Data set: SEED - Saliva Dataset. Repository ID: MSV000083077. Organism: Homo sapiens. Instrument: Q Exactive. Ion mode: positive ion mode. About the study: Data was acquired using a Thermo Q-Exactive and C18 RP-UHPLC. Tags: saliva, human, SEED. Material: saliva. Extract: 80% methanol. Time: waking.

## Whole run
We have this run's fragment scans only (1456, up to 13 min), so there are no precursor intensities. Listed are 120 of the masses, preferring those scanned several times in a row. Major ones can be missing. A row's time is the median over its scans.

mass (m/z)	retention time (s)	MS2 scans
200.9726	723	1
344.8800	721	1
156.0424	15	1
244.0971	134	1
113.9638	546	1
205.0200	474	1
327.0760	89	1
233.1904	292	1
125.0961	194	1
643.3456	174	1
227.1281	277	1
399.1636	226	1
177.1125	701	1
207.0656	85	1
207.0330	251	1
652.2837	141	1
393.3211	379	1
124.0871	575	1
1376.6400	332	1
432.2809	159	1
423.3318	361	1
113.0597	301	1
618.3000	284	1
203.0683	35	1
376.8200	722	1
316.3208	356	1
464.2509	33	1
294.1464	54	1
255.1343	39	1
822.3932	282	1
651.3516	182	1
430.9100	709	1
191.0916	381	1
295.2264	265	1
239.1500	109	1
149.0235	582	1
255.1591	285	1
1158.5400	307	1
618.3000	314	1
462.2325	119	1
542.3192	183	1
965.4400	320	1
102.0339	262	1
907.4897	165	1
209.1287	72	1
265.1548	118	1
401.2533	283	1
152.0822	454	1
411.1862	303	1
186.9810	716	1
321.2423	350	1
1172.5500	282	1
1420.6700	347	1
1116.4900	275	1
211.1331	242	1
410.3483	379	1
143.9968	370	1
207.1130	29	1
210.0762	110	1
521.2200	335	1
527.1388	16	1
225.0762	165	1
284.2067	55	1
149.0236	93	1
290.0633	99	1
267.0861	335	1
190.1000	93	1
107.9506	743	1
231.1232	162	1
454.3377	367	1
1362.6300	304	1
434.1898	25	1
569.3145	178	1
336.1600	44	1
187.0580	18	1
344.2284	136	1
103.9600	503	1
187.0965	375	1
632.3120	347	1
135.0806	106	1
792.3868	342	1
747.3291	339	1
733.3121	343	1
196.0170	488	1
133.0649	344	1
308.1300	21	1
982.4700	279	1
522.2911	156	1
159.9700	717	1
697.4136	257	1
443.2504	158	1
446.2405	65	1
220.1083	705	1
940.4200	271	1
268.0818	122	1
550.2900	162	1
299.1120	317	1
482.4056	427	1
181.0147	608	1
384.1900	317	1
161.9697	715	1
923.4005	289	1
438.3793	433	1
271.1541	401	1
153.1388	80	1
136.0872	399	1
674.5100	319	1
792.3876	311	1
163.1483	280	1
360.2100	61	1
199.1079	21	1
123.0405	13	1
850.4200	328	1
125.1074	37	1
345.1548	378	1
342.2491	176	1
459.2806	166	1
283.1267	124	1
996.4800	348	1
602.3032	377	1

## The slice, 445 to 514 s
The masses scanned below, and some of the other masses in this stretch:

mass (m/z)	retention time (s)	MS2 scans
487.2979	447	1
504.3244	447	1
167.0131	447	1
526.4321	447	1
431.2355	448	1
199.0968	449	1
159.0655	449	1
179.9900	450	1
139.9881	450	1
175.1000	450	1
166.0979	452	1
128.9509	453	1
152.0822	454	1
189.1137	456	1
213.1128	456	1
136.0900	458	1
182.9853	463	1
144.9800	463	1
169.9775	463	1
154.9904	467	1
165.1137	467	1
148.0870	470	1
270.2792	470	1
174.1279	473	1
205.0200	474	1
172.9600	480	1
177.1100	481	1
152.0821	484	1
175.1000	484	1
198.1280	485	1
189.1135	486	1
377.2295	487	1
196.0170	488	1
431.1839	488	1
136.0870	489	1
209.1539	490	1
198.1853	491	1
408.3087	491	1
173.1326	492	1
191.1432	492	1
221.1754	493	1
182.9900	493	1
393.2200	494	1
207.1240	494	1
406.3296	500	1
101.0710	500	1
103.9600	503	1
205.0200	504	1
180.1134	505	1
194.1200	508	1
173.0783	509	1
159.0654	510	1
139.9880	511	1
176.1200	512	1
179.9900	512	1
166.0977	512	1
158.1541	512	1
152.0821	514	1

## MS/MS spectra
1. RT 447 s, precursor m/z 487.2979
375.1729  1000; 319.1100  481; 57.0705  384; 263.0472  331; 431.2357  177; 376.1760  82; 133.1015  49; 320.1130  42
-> [M+H]+ of C29H43O4P; best candidate, uncertain: CC(C)(C)c1cc2c(c(C(C)(C)C)c1)OP(=O)(O)Oc1c(cc(C(C)(C)C)cc1C(C)(C)C)C2. Likely class: Organic phosphoric acids and derivatives.
Chance of each structure for C29H43O4P [M+H]+:
  53% CC(C)(C)c1cc2c(c(C(C)(C)C)c1)OP(=O)(O)Oc1c(cc(C(C)(C)C)cc1C(C)(C)C)C2
  4% CC(C)(C)c1ccc2c(C(C)(C)C)c1Cc1c(C(C)(C)C)ccc(c1C(C)(C)C)OP(=O)(O)O2
  4% COP1(=O)Oc2c(cc(C(C)(C)C)cc2C(C)(C)C)-c2cc(C(C)(C)C)cc(C(C)(C)C)c2O1
  4% CC(C)(C)c1cc2c(c(C(C)(C)C)c1)Cc1c(cc(C(C)(C)C)cc1C(C)(C)C)OP(=O)(O)O2
  35% none of these
Annotated peaks:
  431.2357 = C25H36O4P+
  375.1729 = C21H28O4P+
  319.1100 = C17H20O4P+
  263.0472 = C13H12O4P+
  133.1015 = C10H13+
  57.0705 = C4H9+

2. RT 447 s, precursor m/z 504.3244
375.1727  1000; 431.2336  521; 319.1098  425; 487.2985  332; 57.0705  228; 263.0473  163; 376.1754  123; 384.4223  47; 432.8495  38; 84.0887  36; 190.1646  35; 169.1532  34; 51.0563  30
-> Elutes with scan 1, and together they fit one molecule, C29H43O4P, as [M+H]+ there and [M+NH4]+ here. So this ion is probably C29H47NO4P+.
Annotated peaks:
  487.2985 = C29H44O4P+
  431.2336 = C25H36O4P+
  375.1727 = C21H28O4P+
  319.1098 = C17H20O4P+
  263.0473 = C13H12O4P+
  57.0705 = C4H9+

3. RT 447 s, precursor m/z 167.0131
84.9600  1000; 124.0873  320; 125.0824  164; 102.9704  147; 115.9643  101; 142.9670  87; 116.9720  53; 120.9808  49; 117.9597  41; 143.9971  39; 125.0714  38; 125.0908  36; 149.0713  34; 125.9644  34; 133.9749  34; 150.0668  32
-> Likely inorganic or metal-containing ion.

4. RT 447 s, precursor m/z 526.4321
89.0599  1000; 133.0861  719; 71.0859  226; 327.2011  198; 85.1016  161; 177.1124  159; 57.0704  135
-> Likely CCCCCCCCCCCCCOCCOCCOCCOCCOCCOCCOCCO or a close isomer (C27H56O8, [M+NH4]+). Likely class: Organooxygen compounds.
Annotated peaks:
  327.2011 = C14H31O8+
  85.1016 = C6H13+
  71.0859 = C5H11+
  57.0704 = C4H9+

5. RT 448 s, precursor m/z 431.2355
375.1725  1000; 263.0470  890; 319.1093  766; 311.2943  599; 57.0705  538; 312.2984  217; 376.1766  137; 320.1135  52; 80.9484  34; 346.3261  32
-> Tentative composition C25H36O4P+. This scan alone may not settle the call.
Annotated peaks:
  375.1725 = C21H28O4P+
  319.1093 = C17H20O4P+
  263.0470 = C13H12O4P+
  57.0705 = C4H9+

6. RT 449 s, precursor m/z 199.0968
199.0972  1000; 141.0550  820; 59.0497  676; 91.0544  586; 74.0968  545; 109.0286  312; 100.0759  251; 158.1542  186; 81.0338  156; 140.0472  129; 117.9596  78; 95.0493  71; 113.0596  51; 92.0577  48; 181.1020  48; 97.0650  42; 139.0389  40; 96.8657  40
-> Ion C10H15O4+, likely [M+H]+ of C10H14O4; structure open.
Annotated peaks:
  199.0972 = precursor
  141.0550 = C7H9O3+
  140.0472 = C7H8O3+•
  139.0389 = C7H7O3+
  113.0596 = C6H9O2+
  109.0286 = C6H5O2+
  97.0650 = C6H9O+
  95.0493 = C6H7O+
  91.0544 = C7H7+
  81.0338 = C5H5O+
  59.0497 = C3H7O+

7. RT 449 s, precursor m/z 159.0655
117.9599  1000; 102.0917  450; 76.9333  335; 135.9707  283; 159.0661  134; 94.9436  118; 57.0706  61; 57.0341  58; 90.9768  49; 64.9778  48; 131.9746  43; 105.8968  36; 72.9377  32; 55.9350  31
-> Likely inorganic or metal-containing ion. This scan alone may not settle the call.

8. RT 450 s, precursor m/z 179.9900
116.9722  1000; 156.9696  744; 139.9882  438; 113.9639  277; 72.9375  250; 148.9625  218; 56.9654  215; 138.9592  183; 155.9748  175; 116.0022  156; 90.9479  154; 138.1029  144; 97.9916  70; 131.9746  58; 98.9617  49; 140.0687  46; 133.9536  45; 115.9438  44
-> Likely inorganic or metal-containing ion.

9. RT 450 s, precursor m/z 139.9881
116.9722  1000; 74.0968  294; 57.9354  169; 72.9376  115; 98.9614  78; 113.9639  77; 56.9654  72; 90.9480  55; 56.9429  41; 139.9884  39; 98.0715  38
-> Likely inorganic or metal-containing ion. This scan alone may not settle the call.

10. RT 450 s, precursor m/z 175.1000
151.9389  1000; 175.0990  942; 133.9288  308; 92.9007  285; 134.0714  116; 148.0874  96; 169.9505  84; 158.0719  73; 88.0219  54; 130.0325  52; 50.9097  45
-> By mass alone: 158.0719 C9H8N3+, 148.0874 C8H10N3+.

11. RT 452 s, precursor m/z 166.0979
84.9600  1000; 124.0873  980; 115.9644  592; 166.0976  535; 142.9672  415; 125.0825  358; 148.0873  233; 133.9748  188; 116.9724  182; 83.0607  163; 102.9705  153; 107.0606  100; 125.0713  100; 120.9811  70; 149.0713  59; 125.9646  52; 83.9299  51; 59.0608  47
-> Tentative composition C8H12N3O+.

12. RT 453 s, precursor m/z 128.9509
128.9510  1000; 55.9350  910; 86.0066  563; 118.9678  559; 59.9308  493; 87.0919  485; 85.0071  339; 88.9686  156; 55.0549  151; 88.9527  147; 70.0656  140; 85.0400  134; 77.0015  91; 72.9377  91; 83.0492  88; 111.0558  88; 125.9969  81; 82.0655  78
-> Likely inorganic or metal-containing ion.

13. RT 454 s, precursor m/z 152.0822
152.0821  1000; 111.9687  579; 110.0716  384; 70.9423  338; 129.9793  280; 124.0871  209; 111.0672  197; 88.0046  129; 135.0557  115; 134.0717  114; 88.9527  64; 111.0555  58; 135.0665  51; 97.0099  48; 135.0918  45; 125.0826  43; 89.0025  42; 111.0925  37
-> Tentative composition C7H10N3O+. This scan alone may not settle the call.

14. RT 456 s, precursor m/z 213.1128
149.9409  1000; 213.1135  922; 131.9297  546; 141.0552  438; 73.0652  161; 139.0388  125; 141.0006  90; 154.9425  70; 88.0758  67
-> Ion formula C11H17O4+; adduct and structure open. This scan alone may not settle the call.

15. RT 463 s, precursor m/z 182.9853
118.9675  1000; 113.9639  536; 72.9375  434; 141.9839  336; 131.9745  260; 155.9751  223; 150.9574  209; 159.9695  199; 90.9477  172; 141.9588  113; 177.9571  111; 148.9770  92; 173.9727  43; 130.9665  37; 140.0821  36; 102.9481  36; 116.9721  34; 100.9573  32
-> Likely inorganic or metal-containing ion.

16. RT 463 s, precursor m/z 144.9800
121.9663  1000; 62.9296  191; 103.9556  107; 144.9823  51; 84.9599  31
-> Likely inorganic or metal-containing ion.

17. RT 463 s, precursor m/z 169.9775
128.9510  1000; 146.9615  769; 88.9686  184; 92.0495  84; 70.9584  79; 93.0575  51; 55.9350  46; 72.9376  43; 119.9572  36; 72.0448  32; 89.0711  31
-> Likely inorganic or metal-containing ion.

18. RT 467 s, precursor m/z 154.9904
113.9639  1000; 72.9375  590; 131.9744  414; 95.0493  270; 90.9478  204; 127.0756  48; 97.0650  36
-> Likely inorganic or metal-containing ion.

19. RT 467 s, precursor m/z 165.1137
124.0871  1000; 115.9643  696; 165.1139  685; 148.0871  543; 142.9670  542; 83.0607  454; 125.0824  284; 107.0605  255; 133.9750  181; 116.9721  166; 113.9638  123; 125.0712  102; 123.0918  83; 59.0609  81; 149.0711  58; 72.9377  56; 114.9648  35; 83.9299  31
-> Tentative composition C8H13N4+.
Annotated peaks:
  165.1139 = precursor
  148.0871 = C8H10N3+
  125.0824 = C5H9N4+
  124.0871 = C6H10N3+
  123.0918 = C7H11N2+
  107.0605 = C6H7N2+
  83.0607 = C4H7N2+
  59.0609 = C2H7N2+

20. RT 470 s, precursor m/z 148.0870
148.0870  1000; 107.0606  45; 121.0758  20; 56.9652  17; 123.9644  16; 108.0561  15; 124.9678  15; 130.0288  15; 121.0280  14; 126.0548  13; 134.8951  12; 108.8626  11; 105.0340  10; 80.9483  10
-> Ion formula C8H10N3+; adduct and structure open.

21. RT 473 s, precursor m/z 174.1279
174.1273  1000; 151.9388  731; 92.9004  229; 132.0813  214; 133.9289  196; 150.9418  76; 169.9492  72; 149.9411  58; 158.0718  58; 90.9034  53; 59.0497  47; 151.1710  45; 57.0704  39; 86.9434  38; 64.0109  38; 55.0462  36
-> Tentative composition C12H16N+.

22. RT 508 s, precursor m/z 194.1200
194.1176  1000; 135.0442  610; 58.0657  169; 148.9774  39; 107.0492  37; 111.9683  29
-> Ion C11H16NO2+, likely [M+H]+ of C11H15NO2; structure open.
Chance of each structure for C11H15NO2 [M+H]+:
  36% Butyl 4-aminobenzoate, CCCCOC(=O)c1ccc(N)cc1
  4% pentyl pyridine-4-carboxylate, CCCCCOC(=O)c1ccncc1
  60% none of these
Annotated peaks:
  194.1176 = precursor
  135.0442 = C8H7O2+
  107.0492 = C7H7O+
  58.0657 = C3H8N+

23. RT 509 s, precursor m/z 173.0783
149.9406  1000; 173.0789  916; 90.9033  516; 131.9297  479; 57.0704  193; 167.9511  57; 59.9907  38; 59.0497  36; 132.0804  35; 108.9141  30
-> Tentative composition C6H14NaO4+. Some main peaks are unassigned, so the spectrum may be mixed.

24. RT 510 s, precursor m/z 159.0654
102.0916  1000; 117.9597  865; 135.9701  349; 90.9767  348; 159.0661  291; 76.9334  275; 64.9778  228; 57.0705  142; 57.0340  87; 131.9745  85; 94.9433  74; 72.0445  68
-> Likely inorganic or metal-containing ion. This scan alone may not settle the call.

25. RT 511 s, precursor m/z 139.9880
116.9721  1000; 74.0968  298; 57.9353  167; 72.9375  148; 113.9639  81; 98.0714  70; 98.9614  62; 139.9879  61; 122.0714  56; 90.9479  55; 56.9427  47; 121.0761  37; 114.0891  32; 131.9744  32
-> Likely nickel adduct ion: NiC4H6N2+.

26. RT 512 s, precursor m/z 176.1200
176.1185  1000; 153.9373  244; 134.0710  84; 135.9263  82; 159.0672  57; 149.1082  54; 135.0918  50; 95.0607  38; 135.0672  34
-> Losses from the precursor: HCN to 149.1082. By mass alone: 135.0918 C8H11N2+, 95.0607 C5H7N2+.

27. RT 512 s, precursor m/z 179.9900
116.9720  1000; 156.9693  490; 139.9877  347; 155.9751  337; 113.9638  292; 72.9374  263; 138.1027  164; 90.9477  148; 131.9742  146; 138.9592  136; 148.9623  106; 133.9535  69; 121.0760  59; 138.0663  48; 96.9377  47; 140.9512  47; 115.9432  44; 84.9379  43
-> Likely inorganic or metal-containing ion.

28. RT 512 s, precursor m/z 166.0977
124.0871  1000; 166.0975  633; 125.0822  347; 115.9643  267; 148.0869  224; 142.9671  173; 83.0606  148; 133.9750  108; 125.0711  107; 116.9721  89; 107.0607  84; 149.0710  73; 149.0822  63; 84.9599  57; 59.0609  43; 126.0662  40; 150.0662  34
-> Ion C8H12N3O+, likely [M+H]+ of C8H11N3O; structure open.
Chance of each structure for C8H11N3O [M+H]+:
  9% N-(2,5-dimethylpyrimidin-4-yl)acetamide, CC(=O)Nc1nc(C)ncc1C (in silico)
  4% CC(=O)Nc1cnc(C)nc1C (in silico)
  4% CC(=O)Nc1nc(C)cnc1C (in silico)
  83% none of these
Annotated peaks:
  166.0975 = precursor
  149.0710 = C8H9N2O+
  148.0869 = C8H10N3+
  126.0662 = C5H8N3O+
  125.0711 = C6H9N2O+
  124.0871 = C6H10N3+
  107.0607 = C6H7N2+
  83.0606 = C4H7N2+
  59.0609 = C2H7N2+

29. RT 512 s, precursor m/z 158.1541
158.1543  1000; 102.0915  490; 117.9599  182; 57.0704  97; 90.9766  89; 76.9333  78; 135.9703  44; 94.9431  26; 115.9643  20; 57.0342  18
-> Ion C9H20NO+, likely [M+H]+ of C9H19NO; structure open.
Annotated peaks:
  158.1543 = precursor
  102.0915 = C5H12NO+
  57.0704 = C4H9+

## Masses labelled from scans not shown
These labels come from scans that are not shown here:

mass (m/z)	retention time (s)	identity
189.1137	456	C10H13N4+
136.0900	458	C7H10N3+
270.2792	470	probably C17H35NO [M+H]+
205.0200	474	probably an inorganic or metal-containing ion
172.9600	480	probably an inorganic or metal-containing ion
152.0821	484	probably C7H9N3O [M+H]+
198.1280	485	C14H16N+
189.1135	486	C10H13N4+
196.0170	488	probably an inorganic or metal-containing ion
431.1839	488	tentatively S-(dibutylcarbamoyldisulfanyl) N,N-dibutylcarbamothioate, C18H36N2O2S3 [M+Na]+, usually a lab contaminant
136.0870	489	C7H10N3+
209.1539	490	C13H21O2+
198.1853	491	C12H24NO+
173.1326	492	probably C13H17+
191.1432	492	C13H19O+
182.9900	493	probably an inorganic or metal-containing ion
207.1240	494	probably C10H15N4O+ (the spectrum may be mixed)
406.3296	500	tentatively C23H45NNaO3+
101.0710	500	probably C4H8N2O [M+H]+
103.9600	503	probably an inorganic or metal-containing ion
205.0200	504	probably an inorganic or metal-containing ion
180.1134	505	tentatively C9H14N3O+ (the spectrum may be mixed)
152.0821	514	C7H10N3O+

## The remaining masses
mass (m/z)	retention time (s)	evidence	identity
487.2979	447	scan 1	tentatively CC(C)(C)c1cc2c(c(C(C)(C)C)c1)OP(=O)(O)Oc1c(cc(C(C)(C)C)cc1C(C)(C)C)C2, C29H43O4P [M+H]+, usually a lab contaminant
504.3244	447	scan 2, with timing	probably [M+NH4]+ of the molecule that gives 487.2979 (C29H43O4P), usually a lab contaminant
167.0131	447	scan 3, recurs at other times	probably an inorganic or metal-containing ion (perhaps background, or a peak's tail)
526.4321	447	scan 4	likely CCCCCCCCCCCCCOCCOCCOCCOCCOCCOCCOCCO or an isomer, C27H56O8 [M+NH4]+, usually a lab contaminant
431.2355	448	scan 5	tentatively C25H36O4P+
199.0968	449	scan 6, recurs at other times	probably C10H14O4 [M+H]+ (perhaps background, or a peak's tail)
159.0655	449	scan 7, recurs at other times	probably an inorganic or metal-containing ion (perhaps background, or a peak's tail)
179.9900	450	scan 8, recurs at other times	probably an inorganic or metal-containing ion (perhaps background, or a peak's tail)
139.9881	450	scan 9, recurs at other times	probably an inorganic or metal-containing ion (perhaps background, or a peak's tail)
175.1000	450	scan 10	unassigned
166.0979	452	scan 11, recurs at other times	tentatively C8H12N3O+ (perhaps background, or a peak's tail)
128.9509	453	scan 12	probably an inorganic or metal-containing ion
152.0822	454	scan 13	tentatively C7H10N3O+
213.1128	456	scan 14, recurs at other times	probably C11H17O4+ (perhaps background, or a peak's tail)
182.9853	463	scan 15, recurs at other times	probably an inorganic or metal-containing ion (perhaps background, or a peak's tail)
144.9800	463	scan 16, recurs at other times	probably an inorganic or metal-containing ion (perhaps background, or a peak's tail)
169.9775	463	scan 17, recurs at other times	probably an inorganic or metal-containing ion (perhaps background, or a peak's tail)
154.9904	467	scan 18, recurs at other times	probably an inorganic or metal-containing ion (perhaps background, or a peak's tail)
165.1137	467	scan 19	tentatively C8H13N4+
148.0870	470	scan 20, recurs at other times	probably C8H10N3+ (perhaps background, or a peak's tail)
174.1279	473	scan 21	tentatively C12H16N+
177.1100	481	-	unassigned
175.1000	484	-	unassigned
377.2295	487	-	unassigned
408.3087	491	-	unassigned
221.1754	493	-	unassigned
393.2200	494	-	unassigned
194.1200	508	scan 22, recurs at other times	probably C11H15NO2 [M+H]+ (perhaps background, or a peak's tail)
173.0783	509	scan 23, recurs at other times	tentatively C6H14NaO4+ (the spectrum may be mixed) (perhaps background, or a peak's tail)
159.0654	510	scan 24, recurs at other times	probably an inorganic or metal-containing ion (perhaps background, or a peak's tail)
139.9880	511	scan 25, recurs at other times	probably a nickel adduct ion (perhaps background, or a peak's tail)
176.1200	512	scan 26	unassigned
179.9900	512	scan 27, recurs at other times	probably an inorganic or metal-containing ion (perhaps background, or a peak's tail)
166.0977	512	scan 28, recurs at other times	probably C8H11N3O [M+H]+ (perhaps background, or a peak's tail)
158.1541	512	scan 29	probably C9H19NO [M+H]+

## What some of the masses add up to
- At 447 s, 2 masses probably come from one molecule, tentatively CC(C)(C)c1cc2c(c(C(C)(C)C)c1)OP(=O)(O)Oc1c(cc(C(C)(C)C)cc1C(C)(C)C)C2 (C29H43O4P), usually a lab contaminant: 487.2979 [M+H]+ and 504.3244 [M+NH4]+.